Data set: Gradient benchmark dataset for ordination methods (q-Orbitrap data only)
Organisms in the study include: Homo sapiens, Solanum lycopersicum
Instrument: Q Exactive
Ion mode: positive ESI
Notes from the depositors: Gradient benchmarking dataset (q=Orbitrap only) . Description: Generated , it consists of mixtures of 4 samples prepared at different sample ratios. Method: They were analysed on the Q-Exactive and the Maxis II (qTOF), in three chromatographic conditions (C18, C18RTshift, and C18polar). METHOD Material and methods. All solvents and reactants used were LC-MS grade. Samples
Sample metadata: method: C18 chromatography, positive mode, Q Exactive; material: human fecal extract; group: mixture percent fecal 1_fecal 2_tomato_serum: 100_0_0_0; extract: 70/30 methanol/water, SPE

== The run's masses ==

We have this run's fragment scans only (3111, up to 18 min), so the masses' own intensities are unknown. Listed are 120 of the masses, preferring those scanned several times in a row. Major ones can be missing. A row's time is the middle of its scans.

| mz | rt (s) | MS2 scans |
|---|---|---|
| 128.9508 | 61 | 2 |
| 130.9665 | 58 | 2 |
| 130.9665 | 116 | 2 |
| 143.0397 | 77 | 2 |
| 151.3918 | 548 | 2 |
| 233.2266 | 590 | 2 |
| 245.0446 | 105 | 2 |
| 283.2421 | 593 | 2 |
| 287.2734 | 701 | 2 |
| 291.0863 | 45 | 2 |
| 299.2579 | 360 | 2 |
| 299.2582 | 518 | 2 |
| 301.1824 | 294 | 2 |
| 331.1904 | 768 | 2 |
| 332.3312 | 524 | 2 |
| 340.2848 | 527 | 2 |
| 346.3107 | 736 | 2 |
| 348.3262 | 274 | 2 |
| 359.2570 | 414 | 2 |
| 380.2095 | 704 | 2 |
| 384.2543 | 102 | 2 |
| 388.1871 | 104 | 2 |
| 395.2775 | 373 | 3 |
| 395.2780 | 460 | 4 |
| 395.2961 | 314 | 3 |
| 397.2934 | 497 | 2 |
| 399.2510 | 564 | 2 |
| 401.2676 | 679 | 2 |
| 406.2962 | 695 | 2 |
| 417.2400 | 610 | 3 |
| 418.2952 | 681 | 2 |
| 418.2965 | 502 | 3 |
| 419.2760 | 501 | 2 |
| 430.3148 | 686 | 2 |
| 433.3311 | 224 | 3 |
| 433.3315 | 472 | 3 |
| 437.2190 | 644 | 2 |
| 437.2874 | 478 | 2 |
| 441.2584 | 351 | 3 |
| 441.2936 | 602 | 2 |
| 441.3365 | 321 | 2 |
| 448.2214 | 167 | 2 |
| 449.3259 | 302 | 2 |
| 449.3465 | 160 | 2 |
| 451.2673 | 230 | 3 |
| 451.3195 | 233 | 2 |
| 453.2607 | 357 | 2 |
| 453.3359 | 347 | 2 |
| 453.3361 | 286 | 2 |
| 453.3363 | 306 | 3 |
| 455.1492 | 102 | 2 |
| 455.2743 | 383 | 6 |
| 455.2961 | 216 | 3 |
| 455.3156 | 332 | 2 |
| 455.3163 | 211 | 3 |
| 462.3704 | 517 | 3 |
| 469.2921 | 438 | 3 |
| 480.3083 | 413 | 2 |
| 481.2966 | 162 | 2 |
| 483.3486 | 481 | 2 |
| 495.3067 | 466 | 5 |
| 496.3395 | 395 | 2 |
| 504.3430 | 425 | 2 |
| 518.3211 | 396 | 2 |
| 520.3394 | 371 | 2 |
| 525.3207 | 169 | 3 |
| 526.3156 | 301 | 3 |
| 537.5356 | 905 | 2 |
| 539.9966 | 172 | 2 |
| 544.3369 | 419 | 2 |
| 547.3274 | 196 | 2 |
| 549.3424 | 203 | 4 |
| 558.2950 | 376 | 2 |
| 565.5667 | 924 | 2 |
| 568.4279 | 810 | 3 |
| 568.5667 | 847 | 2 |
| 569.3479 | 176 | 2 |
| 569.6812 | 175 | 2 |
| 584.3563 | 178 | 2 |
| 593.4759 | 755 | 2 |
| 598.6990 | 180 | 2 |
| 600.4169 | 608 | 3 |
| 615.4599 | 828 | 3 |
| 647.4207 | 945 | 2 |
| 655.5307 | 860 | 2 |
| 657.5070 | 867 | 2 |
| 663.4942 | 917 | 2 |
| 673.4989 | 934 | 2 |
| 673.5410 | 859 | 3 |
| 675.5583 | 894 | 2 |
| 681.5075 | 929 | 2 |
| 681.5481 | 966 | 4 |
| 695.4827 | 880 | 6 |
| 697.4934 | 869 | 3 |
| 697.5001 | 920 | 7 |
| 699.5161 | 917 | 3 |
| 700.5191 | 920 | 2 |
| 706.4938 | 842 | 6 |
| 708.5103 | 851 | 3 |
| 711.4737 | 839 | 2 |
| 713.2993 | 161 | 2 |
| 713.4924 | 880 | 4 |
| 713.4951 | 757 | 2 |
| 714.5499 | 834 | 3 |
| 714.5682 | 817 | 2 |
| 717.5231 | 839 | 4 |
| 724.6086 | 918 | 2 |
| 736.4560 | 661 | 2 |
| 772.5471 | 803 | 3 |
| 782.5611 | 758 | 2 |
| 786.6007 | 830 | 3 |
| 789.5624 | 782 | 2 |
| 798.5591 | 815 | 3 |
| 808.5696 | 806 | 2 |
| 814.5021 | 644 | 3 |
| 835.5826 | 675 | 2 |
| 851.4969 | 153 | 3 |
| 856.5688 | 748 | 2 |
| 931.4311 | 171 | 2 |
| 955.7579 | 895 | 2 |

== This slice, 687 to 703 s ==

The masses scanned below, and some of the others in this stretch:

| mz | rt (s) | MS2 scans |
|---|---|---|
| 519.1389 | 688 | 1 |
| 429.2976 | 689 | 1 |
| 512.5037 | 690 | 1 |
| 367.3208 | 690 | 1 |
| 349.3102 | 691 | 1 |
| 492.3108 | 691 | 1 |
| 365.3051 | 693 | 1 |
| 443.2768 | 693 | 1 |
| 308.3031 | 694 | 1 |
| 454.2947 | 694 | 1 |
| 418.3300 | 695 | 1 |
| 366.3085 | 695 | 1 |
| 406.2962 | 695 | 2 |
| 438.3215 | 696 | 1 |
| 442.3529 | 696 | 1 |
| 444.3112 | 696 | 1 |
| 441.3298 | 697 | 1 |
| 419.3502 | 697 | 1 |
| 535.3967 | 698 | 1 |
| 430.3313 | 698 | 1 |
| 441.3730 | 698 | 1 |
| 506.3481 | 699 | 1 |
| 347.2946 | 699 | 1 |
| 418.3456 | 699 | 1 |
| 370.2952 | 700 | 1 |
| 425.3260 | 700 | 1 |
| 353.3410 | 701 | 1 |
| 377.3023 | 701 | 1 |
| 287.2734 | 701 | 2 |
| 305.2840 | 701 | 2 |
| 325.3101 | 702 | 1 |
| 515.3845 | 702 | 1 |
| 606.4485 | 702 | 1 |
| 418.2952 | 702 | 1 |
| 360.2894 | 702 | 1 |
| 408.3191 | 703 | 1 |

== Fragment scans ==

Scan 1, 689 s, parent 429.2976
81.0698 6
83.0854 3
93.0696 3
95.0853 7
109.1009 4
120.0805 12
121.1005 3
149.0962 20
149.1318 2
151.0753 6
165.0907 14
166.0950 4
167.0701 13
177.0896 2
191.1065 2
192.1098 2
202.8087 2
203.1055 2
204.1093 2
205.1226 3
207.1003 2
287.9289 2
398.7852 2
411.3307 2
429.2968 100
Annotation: Small ions: 149.0962 C10H13O+, 120.0805 C8H10N+, 109.1009 C8H13+, 95.0853 C7H11+, 93.0696 C7H9+, 83.0854 C6H11+, 81.0698 C6H9+.

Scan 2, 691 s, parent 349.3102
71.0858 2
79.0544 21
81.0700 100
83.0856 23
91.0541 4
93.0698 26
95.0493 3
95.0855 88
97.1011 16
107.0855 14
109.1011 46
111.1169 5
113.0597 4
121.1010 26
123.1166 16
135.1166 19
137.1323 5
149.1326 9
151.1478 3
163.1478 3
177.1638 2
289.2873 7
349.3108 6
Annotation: The ion is C23H41O2+.
Peak formulas, by exact mass: m/z 349.3108 C23H41O2+ precursor; m/z 149.1326 C11H17+; m/z 137.1323 C10H17+; m/z 111.1169 C8H15+; m/z 109.1011 C8H13+; m/z 107.0855 C8H11+; m/z 97.1011 C7H13+; m/z 95.0855 C7H11+; m/z 93.0698 C7H9+; m/z 83.0856 C6H11+; m/z 81.0700 C6H9+; m/z 79.0544 C6H7+

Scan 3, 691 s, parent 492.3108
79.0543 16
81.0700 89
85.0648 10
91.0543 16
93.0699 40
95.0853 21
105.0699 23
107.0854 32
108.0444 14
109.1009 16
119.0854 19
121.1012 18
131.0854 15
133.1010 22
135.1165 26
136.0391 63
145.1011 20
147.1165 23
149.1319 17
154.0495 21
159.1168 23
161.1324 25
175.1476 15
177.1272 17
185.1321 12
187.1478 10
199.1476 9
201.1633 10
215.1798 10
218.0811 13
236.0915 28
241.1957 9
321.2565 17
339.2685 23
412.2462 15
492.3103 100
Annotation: Likely formula C31H45NO6 ([M+H-2H2O]+, ion C31H42NO4+). Class: Steroids and steroid derivatives.
Peak formulas, by exact mass: m/z 492.3103 C31H42NO4+ precursor; m/z 339.2685 C24H35O+; m/z 321.2565 C24H33+; m/z 241.1957 C18H25+; m/z 236.0915 C12H14NO4+; m/z 218.0811 C12H12NO3+; m/z 215.1798 C16H23+; m/z 201.1633 C15H21+; m/z 199.1476 C15H19+; m/z 187.1478 C14H19+; m/z 185.1321 C14H17+; m/z 177.1272 C12H17O+; m/z 175.1476 C13H19+; m/z 161.1324 C12H17+; m/z 159.1168 C12H15+; m/z 154.0495 C7H8NO3+; m/z 149.1319 C11H17+; m/z 147.1165 C11H15+; m/z 145.1011 C11H13+; m/z 136.0391 C7H6NO2+; m/z 131.0854 C10H11+; m/z 119.0854 C9H11+; m/z 109.1009 C8H13+; m/z 108.0444 C6H6NO+; m/z 107.0854 C8H11+; m/z 105.0699 C8H9+; m/z 95.0853 C7H11+; m/z 93.0699 C7H9+; m/z 91.0543 C7H7+; m/z 85.0648 C5H9O+; m/z 81.0700 C6H9+; m/z 79.0543 C6H7+
Candidates for C31H45NO6 [M+H-2H2O]+, with the chance of each: CC(CCC(=O)Nc1ccc(O)c(C(=O)O)c1)C1CCC2C3CCC4CC(O)CCC4(C)C3CC(O)C12C (in silico): 12%; CC(CCC(=O)Nc1ccc(O)c(C(=O)O)c1)C1CCC2C3C(O)CC4CC(O)CCC4(C)C3CCC12C: 5%; not listed: 83%

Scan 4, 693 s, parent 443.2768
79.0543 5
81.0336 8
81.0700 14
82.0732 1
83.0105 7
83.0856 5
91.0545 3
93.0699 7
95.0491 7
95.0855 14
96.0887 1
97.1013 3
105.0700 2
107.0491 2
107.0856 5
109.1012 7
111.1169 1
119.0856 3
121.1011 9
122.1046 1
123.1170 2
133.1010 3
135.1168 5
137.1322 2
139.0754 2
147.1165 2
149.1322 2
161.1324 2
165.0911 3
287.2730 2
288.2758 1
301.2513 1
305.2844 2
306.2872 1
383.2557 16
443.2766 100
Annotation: Likely formula C25H40O5 ([M+Na]+, ion C25H40NaO5+).
Peak formulas, by exact mass: m/z 443.2766 C25H40NaO5+ precursor; m/z 383.2557 C23H36NaO3+; m/z 305.2844 C21H37O+; m/z 287.2730 C21H35+; m/z 165.0911 C10H13O2+; m/z 161.1324 C12H17+; m/z 149.1322 C11H17+; m/z 147.1165 C11H15+; m/z 139.0754 C8H11O2+; m/z 137.1322 C10H17+; m/z 119.0856 C9H11+; m/z 111.1169 C8H15+; m/z 109.1012 C8H13+; m/z 107.0856 C8H11+; m/z 107.0491 C7H7O+; m/z 105.0700 C8H9+; m/z 97.1013 C7H13+; m/z 95.0855 C7H11+; m/z 95.0491 C6H7O+; m/z 93.0699 C7H9+; m/z 91.0545 C7H7+; m/z 83.0856 C6H11+; m/z 83.0105 C2H4NaO2+; m/z 81.0700 C6H9+; m/z 81.0336 C5H5O+; m/z 79.0543 C6H7+

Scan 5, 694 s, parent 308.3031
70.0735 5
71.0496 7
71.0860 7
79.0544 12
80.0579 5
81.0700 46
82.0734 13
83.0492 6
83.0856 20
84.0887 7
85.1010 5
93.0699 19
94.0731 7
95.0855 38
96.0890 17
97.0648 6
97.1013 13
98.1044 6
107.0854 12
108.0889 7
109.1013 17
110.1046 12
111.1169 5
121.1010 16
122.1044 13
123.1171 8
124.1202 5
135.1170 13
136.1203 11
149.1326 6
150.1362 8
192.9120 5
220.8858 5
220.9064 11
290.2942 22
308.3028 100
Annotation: Tentative composition C21H39O+. What was isolated is the M+1 isotope of that ion.

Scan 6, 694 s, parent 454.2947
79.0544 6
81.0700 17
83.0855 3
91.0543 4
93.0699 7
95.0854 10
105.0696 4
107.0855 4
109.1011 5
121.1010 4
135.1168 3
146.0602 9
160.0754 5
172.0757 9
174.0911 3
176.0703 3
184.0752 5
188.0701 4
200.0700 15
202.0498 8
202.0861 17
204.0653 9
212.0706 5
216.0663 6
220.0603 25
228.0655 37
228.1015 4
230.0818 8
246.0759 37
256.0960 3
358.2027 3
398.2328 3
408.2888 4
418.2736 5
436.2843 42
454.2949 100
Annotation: The ion is C28H40NO4+. Class: Prenol lipids.
Peak formulas, by exact mass: m/z 454.2949 C28H40NO4+ precursor; m/z 436.2843 C28H38NO3+; m/z 418.2736 C28H36NO2+; m/z 408.2888 C27H38NO2+; m/z 398.2328 C24H32NO4+; m/z 256.0960 C15H14NO3+; m/z 246.0759 C13H12NO4+; m/z 230.0818 C13H12NO3+; m/z 228.1015 C14H14NO2+; m/z 228.0655 C13H10NO3+; m/z 220.0603 C11H10NO4+; m/z 216.0663 C12H10NO3+; m/z 212.0706 C13H10NO2+; m/z 204.0653 C11H10NO3+; m/z 202.0861 C12H12NO2+; m/z 202.0498 C11H8NO3+; m/z 200.0700 C12H10NO2+; m/z 188.0701 C11H10NO2+; m/z 184.0752 C12H10NO+; m/z 176.0703 C10H10NO2+; m/z 174.0911 C11H12NO+; m/z 172.0757 C11H10NO+; m/z 160.0754 C10H10NO+; m/z 146.0602 C9H8NO+; m/z 109.1011 C8H13+; m/z 107.0855 C8H11+; m/z 105.0696 C8H9+; m/z 95.0854 C7H11+; m/z 93.0699 C7H9+; m/z 91.0543 C7H7+; m/z 83.0855 C6H11+; m/z 81.0700 C6H9+; m/z 79.0544 C6H7+

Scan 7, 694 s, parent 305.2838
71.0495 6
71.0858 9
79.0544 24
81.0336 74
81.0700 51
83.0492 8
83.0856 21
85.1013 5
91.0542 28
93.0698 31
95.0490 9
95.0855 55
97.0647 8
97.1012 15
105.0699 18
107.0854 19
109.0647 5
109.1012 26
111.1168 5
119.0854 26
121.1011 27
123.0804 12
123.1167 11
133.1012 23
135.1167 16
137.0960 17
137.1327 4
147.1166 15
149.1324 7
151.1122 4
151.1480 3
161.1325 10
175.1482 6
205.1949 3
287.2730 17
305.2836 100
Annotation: The ion is C21H37O+.
Peak formulas, by exact mass: m/z 305.2836 C21H37O+ precursor; m/z 287.2730 C21H35+; m/z 175.1482 C13H19+; m/z 161.1325 C12H17+; m/z 151.1122 C10H15O+; m/z 149.1324 C11H17+; m/z 147.1166 C11H15+; m/z 137.1327 C10H17+; m/z 137.0960 C9H13O+; m/z 123.0804 C8H11O+; m/z 119.0854 C9H11+; m/z 111.1168 C8H15+; m/z 109.1012 C8H13+; m/z 109.0647 C7H9O+; m/z 107.0854 C8H11+; m/z 105.0699 C8H9+; m/z 97.1012 C7H13+; m/z 97.0647 C6H9O+; m/z 95.0855 C7H11+; m/z 95.0490 C6H7O+; m/z 93.0698 C7H9+; m/z 91.0542 C7H7+; m/z 85.1013 C6H13+; m/z 83.0856 C6H11+; m/z 83.0492 C5H7O+; m/z 81.0700 C6H9+; m/z 81.0336 C5H5O+; m/z 79.0544 C6H7+; m/z 71.0858 C5H11+; m/z 71.0495 C4H7O+

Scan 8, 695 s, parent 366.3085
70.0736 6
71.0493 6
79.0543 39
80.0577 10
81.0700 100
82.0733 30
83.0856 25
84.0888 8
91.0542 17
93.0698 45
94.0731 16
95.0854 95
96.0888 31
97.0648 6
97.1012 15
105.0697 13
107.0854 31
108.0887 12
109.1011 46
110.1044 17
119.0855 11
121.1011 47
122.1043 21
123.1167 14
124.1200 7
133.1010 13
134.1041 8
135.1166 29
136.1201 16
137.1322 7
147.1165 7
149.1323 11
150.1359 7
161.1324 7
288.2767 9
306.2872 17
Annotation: Tentative composition C23H41O3+. What was isolated is the M+1 isotope of that ion.

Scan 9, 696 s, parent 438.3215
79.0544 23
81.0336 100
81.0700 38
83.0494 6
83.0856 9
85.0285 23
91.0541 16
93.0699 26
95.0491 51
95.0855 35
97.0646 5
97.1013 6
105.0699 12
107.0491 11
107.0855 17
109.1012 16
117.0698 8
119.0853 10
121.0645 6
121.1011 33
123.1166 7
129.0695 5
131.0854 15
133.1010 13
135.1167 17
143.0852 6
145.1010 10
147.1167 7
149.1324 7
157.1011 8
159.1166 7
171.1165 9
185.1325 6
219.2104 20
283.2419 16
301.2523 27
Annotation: Appears at about the same time as scan 4, and together they fit one molecule, C25H40O5, as [M+Na]+ there and [M+NH4]+ here. So this ion is probably C25H44NO5+.
Peak formulas, by exact mass: m/z 301.2523 C21H33O+; m/z 219.2104 C16H27+; m/z 185.1325 C14H17+; m/z 171.1165 C13H15+; m/z 159.1166 C12H15+; m/z 157.1011 C12H13+; m/z 149.1324 C11H17+; m/z 147.1167 C11H15+; m/z 145.1010 C11H13+; m/z 143.0852 C11H11+; m/z 131.0854 C10H11+; m/z 129.0695 C10H9+; m/z 121.0645 C8H9O+; m/z 119.0853 C9H11+; m/z 117.0698 C9H9+; m/z 109.1012 C8H13+; m/z 107.0855 C8H11+; m/z 107.0491 C7H7O+; m/z 105.0699 C8H9+; m/z 97.1013 C7H13+; m/z 97.0646 C6H9O+; m/z 95.0855 C7H11+; m/z 95.0491 C6H7O+; m/z 93.0699 C7H9+; m/z 91.0541 C7H7+; m/z 85.0285 C4H5O2+; m/z 83.0856 C6H11+; m/z 83.0494 C5H7O+; m/z 81.0700 C6H9+; m/z 81.0336 C5H5O+; m/z 79.0544 C6H7+

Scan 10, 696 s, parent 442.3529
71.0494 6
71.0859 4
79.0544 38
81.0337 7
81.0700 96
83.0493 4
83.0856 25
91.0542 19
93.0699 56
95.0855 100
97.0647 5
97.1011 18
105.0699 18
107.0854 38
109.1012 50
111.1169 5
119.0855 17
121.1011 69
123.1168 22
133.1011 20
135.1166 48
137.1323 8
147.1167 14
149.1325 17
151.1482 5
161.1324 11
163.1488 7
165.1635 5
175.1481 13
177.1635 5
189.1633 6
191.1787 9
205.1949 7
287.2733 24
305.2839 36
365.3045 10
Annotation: The ion is C25H48NO5+.
Peak formulas, by exact mass: m/z 365.3045 C23H41O3+; m/z 305.2839 C21H37O+; m/z 205.1949 C15H25+; m/z 191.1787 C14H23+; m/z 189.1633 C14H21+; m/z 177.1635 C13H21+; m/z 175.1481 C13H19+; m/z 165.1635 C12H21+; m/z 163.1488 C12H19+; m/z 161.1324 C12H17+; m/z 151.1482 C11H19+; m/z 149.1325 C11H17+; m/z 147.1167 C11H15+; m/z 137.1323 C10H17+; m/z 119.0855 C9H11+; m/z 111.1169 C8H15+; m/z 109.1012 C8H13+; m/z 107.0854 C8H11+; m/z 105.0699 C8H9+; m/z 97.1011 C7H13+; m/z 97.0647 C6H9O+; m/z 95.0855 C7H11+; m/z 93.0699 C7H9+; m/z 91.0542 C7H7+; m/z 83.0856 C6H11+; m/z 81.0700 C6H9+; m/z 81.0337 C5H5O+; m/z 79.0544 C6H7+; m/z 71.0859 C5H11+; m/z 71.0494 C4H7O+

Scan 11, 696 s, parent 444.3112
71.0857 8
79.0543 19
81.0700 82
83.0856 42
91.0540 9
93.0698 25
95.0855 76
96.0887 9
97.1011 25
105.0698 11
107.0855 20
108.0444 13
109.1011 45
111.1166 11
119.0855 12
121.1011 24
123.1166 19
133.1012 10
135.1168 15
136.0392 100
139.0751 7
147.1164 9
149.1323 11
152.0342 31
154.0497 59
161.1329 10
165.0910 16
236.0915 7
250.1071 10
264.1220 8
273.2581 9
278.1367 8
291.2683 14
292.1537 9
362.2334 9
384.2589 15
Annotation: Likely formula C27H41NO4 ([M+H]+, ion C27H42NO4+).
Peak formulas, by exact mass: m/z 362.2334 C21H32NO4+; m/z 292.1537 C16H22NO4+; m/z 291.2683 C20H35O+; m/z 273.2581 C20H33+; m/z 264.1220 C14H18NO4+; m/z 250.1071 C13H16NO4+; m/z 236.0915 C12H14NO4+; m/z 165.0910 C10H13O2+; m/z 161.1329 C12H17+; m/z 154.0497 C7H8NO3+; m/z 152.0342 C7H6NO3+; m/z 149.1323 C11H17+; m/z 147.1164 C11H15+; m/z 139.0751 C8H11O2+; m/z 136.0392 C7H6NO2+; m/z 119.0855 C9H11+; m/z 111.1166 C8H15+; m/z 109.1011 C8H13+; m/z 108.0444 C6H6NO+; m/z 107.0855 C8H11+; m/z 105.0698 C8H9+; m/z 97.1011 C7H13+; m/z 95.0855 C7H11+; m/z 93.0698 C7H9+; m/z 91.0540 C7H7+; m/z 83.0856 C6H11+; m/z 81.0700 C6H9+; m/z 79.0543 C6H7+; m/z 71.0857 C5H11+

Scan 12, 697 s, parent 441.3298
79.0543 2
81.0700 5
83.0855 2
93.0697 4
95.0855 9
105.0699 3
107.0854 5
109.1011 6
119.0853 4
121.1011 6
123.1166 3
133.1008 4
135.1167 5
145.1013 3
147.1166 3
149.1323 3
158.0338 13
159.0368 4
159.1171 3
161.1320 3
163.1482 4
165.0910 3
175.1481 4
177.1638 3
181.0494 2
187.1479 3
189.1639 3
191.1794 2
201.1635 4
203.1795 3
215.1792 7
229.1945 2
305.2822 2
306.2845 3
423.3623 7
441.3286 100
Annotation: Small ions: 163.1482 C12H19+, 161.1320 C12H17+, 159.1171 C12H15+, 149.1323 C11H17+, 147.1166 C11H15+, 145.1013 C11H13+, 119.0853 C9H11+, 109.1011 C8H13+, 107.0854 C8H11+, 105.0699 C8H9+, 95.0855 C7H11+, 93.0697 C7H9+, 83.0855 C6H11+, 81.0700 C6H9+, 79.0543 C6H7+.

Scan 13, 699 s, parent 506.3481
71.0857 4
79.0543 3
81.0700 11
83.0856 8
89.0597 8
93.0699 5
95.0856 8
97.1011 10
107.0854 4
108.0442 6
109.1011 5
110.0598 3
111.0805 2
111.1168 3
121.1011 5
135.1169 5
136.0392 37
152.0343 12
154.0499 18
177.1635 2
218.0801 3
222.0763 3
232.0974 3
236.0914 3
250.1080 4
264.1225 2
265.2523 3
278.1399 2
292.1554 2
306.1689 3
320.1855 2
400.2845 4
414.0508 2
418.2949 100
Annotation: Tentative composition C29H48NO6+.
Peak formulas, by exact mass: m/z 418.2949 C25H40NO4+; m/z 400.2845 C25H38NO3+; m/z 154.0499 C7H8NO3+; m/z 152.0343 C7H6NO3+; m/z 136.0392 C7H6NO2+; m/z 109.1011 C8H13+; m/z 108.0442 C6H6NO+; m/z 107.0854 C8H11+; m/z 97.1011 C7H13+; m/z 95.0856 C7H11+; m/z 93.0699 C7H9+; m/z 83.0856 C6H11+; m/z 81.0700 C6H9+; m/z 71.0857 C5H11+

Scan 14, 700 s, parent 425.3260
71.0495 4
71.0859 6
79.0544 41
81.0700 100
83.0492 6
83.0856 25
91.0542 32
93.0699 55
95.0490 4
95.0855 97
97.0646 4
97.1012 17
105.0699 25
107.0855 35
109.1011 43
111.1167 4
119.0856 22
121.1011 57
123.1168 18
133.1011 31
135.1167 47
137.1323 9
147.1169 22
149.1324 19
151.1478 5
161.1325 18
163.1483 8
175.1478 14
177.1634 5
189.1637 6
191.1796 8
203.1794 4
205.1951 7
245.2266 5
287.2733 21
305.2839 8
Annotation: Tentative composition C25H45O5+. Another ion of the same compound would help confirm this.
Peak formulas, by exact mass: m/z 305.2839 C21H37O+; m/z 287.2733 C21H35+; m/z 245.2266 C18H29+; m/z 205.1951 C15H25+; m/z 203.1794 C15H23+; m/z 191.1796 C14H23+; m/z 189.1637 C14H21+; m/z 177.1634 C13H21+; m/z 175.1478 C13H19+; m/z 163.1483 C12H19+; m/z 161.1325 C12H17+; m/z 151.1478 C11H19+; m/z 149.1324 C11H17+; m/z 147.1169 C11H15+; m/z 137.1323 C10H17+; m/z 119.0856 C9H11+; m/z 111.1167 C8H15+; m/z 109.1011 C8H13+; m/z 107.0855 C8H11+; m/z 105.0699 C8H9+; m/z 97.1012 C7H13+; m/z 95.0855 C7H11+; m/z 93.0699 C7H9+; m/z 91.0542 C7H7+; m/z 83.0856 C6H11+; m/z 83.0492 C5H7O+; m/z 81.0700 C6H9+; m/z 79.0544 C6H7+; m/z 71.0859 C5H11+

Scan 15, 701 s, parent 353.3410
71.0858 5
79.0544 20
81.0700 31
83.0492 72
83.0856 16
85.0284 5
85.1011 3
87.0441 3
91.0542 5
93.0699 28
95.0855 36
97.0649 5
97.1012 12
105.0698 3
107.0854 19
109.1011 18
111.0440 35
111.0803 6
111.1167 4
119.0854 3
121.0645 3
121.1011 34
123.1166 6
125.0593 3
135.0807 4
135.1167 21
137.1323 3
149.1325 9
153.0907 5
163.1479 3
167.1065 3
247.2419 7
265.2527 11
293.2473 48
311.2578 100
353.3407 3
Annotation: Tentative composition C23H45O2+. The call may need more than this one scan.
Peak formulas, by exact mass: m/z 353.3407 C23H45O2+ precursor; m/z 265.2527 C18H33O+; m/z 149.1325 C11H17+; m/z 111.0803 C7H11O+; m/z 109.1011 C8H13+; m/z 107.0854 C8H11+; m/z 97.1012 C7H13+; m/z 97.0649 C6H9O+; m/z 95.0855 C7H11+; m/z 93.0699 C7H9+; m/z 91.0542 C7H7+; m/z 85.0284 C4H5O2+; m/z 83.0856 C6H11+; m/z 83.0492 C5H7O+; m/z 81.0700 C6H9+; m/z 79.0544 C6H7+; m/z 71.0858 C5H11+

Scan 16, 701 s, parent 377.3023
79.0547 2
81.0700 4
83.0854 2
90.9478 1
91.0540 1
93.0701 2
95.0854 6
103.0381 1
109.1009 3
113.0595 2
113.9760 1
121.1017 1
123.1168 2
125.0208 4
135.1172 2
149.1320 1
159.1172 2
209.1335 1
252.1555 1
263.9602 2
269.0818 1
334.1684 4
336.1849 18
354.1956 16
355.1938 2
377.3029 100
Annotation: Small ions: 159.1172 C12H15+, 149.1320 C11H17+, 113.0595 C6H9O2+, 109.1009 C8H13+, 95.0854 C7H11+, 93.0701 C7H9+, 91.0540 C7H7+, 83.0854 C6H11+, 81.0700 C6H9+, 79.0547 C6H7+.

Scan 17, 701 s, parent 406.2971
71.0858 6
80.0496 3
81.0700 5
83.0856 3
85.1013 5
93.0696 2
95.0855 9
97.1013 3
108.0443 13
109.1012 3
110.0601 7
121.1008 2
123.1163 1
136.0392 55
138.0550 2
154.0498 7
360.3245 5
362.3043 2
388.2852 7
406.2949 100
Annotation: Likely formula C24H39NO4 ([M+H]+, ion C24H40NO4+).
Peak formulas, by exact mass: m/z 406.2949 C24H40NO4+ precursor; m/z 388.2852 C24H38NO3+; m/z 154.0498 C7H8NO3+; m/z 138.0550 C7H8NO2+; m/z 136.0392 C7H6NO2+; m/z 110.0601 C6H8NO+; m/z 109.1012 C8H13+; m/z 108.0443 C6H6NO+; m/z 97.1013 C7H13+; m/z 95.0855 C7H11+; m/z 85.1013 C6H13+; m/z 83.0856 C6H11+; m/z 81.0700 C6H9+; m/z 80.0496 C5H6N+; m/z 71.0858 C5H11+
Candidates for C24H39NO4 [M+H]+, with the chance of each: CCCCCCCCCCCCCCCCC(=O)Nc1ccc(O)c(C(=O)O)c1 (in silico): 22%; not listed: 78%

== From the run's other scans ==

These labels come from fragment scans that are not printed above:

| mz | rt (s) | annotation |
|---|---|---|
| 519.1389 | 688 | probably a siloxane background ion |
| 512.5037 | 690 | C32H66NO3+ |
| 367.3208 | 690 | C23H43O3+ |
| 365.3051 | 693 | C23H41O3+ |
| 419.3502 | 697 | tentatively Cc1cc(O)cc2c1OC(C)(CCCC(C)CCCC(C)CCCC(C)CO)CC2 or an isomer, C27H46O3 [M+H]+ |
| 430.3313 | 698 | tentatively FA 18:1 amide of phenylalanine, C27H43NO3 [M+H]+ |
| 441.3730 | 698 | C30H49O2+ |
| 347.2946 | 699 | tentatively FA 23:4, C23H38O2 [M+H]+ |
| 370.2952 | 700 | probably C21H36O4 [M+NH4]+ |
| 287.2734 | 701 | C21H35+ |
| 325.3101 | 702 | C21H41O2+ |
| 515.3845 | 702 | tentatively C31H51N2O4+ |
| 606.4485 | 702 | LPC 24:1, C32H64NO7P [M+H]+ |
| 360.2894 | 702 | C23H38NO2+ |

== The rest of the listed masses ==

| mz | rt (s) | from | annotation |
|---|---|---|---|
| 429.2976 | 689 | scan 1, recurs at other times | unknown (perhaps background, or a peak's tail) |
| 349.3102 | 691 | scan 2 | C23H41O2+ |
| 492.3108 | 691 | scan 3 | probably C31H45NO6 [M+H-2H2O]+ |
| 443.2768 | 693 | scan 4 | probably C25H40O5 [M+Na]+ |
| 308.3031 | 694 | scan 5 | perhaps an isotope peak of C21H39O+ |
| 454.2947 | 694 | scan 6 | C28H40NO4+ |
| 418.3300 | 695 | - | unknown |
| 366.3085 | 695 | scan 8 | perhaps an isotope peak of C23H41O3+ |
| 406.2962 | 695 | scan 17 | probably C24H39NO4 [M+H]+ |
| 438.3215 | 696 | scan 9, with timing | probably [M+NH4]+ of the molecule that gives 443.2768 (C25H40O5) |
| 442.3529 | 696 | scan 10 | C25H48NO5+ |
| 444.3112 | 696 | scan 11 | probably C27H41NO4 [M+H]+ |
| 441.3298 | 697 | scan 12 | unknown |
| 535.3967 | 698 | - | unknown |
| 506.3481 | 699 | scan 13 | tentatively C29H48NO6+ |
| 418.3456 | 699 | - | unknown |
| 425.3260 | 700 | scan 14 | tentatively C25H45O5+ |
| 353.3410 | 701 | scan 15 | tentatively C23H45O2+ |
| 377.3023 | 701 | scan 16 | unknown |
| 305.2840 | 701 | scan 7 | C21H37O+ |
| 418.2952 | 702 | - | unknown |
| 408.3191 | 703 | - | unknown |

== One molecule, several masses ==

- At 693 s, 2 masses probably come from one molecule, C25H40O5: 443.2768 [M+Na]+ and 438.3215 [M+NH4]+.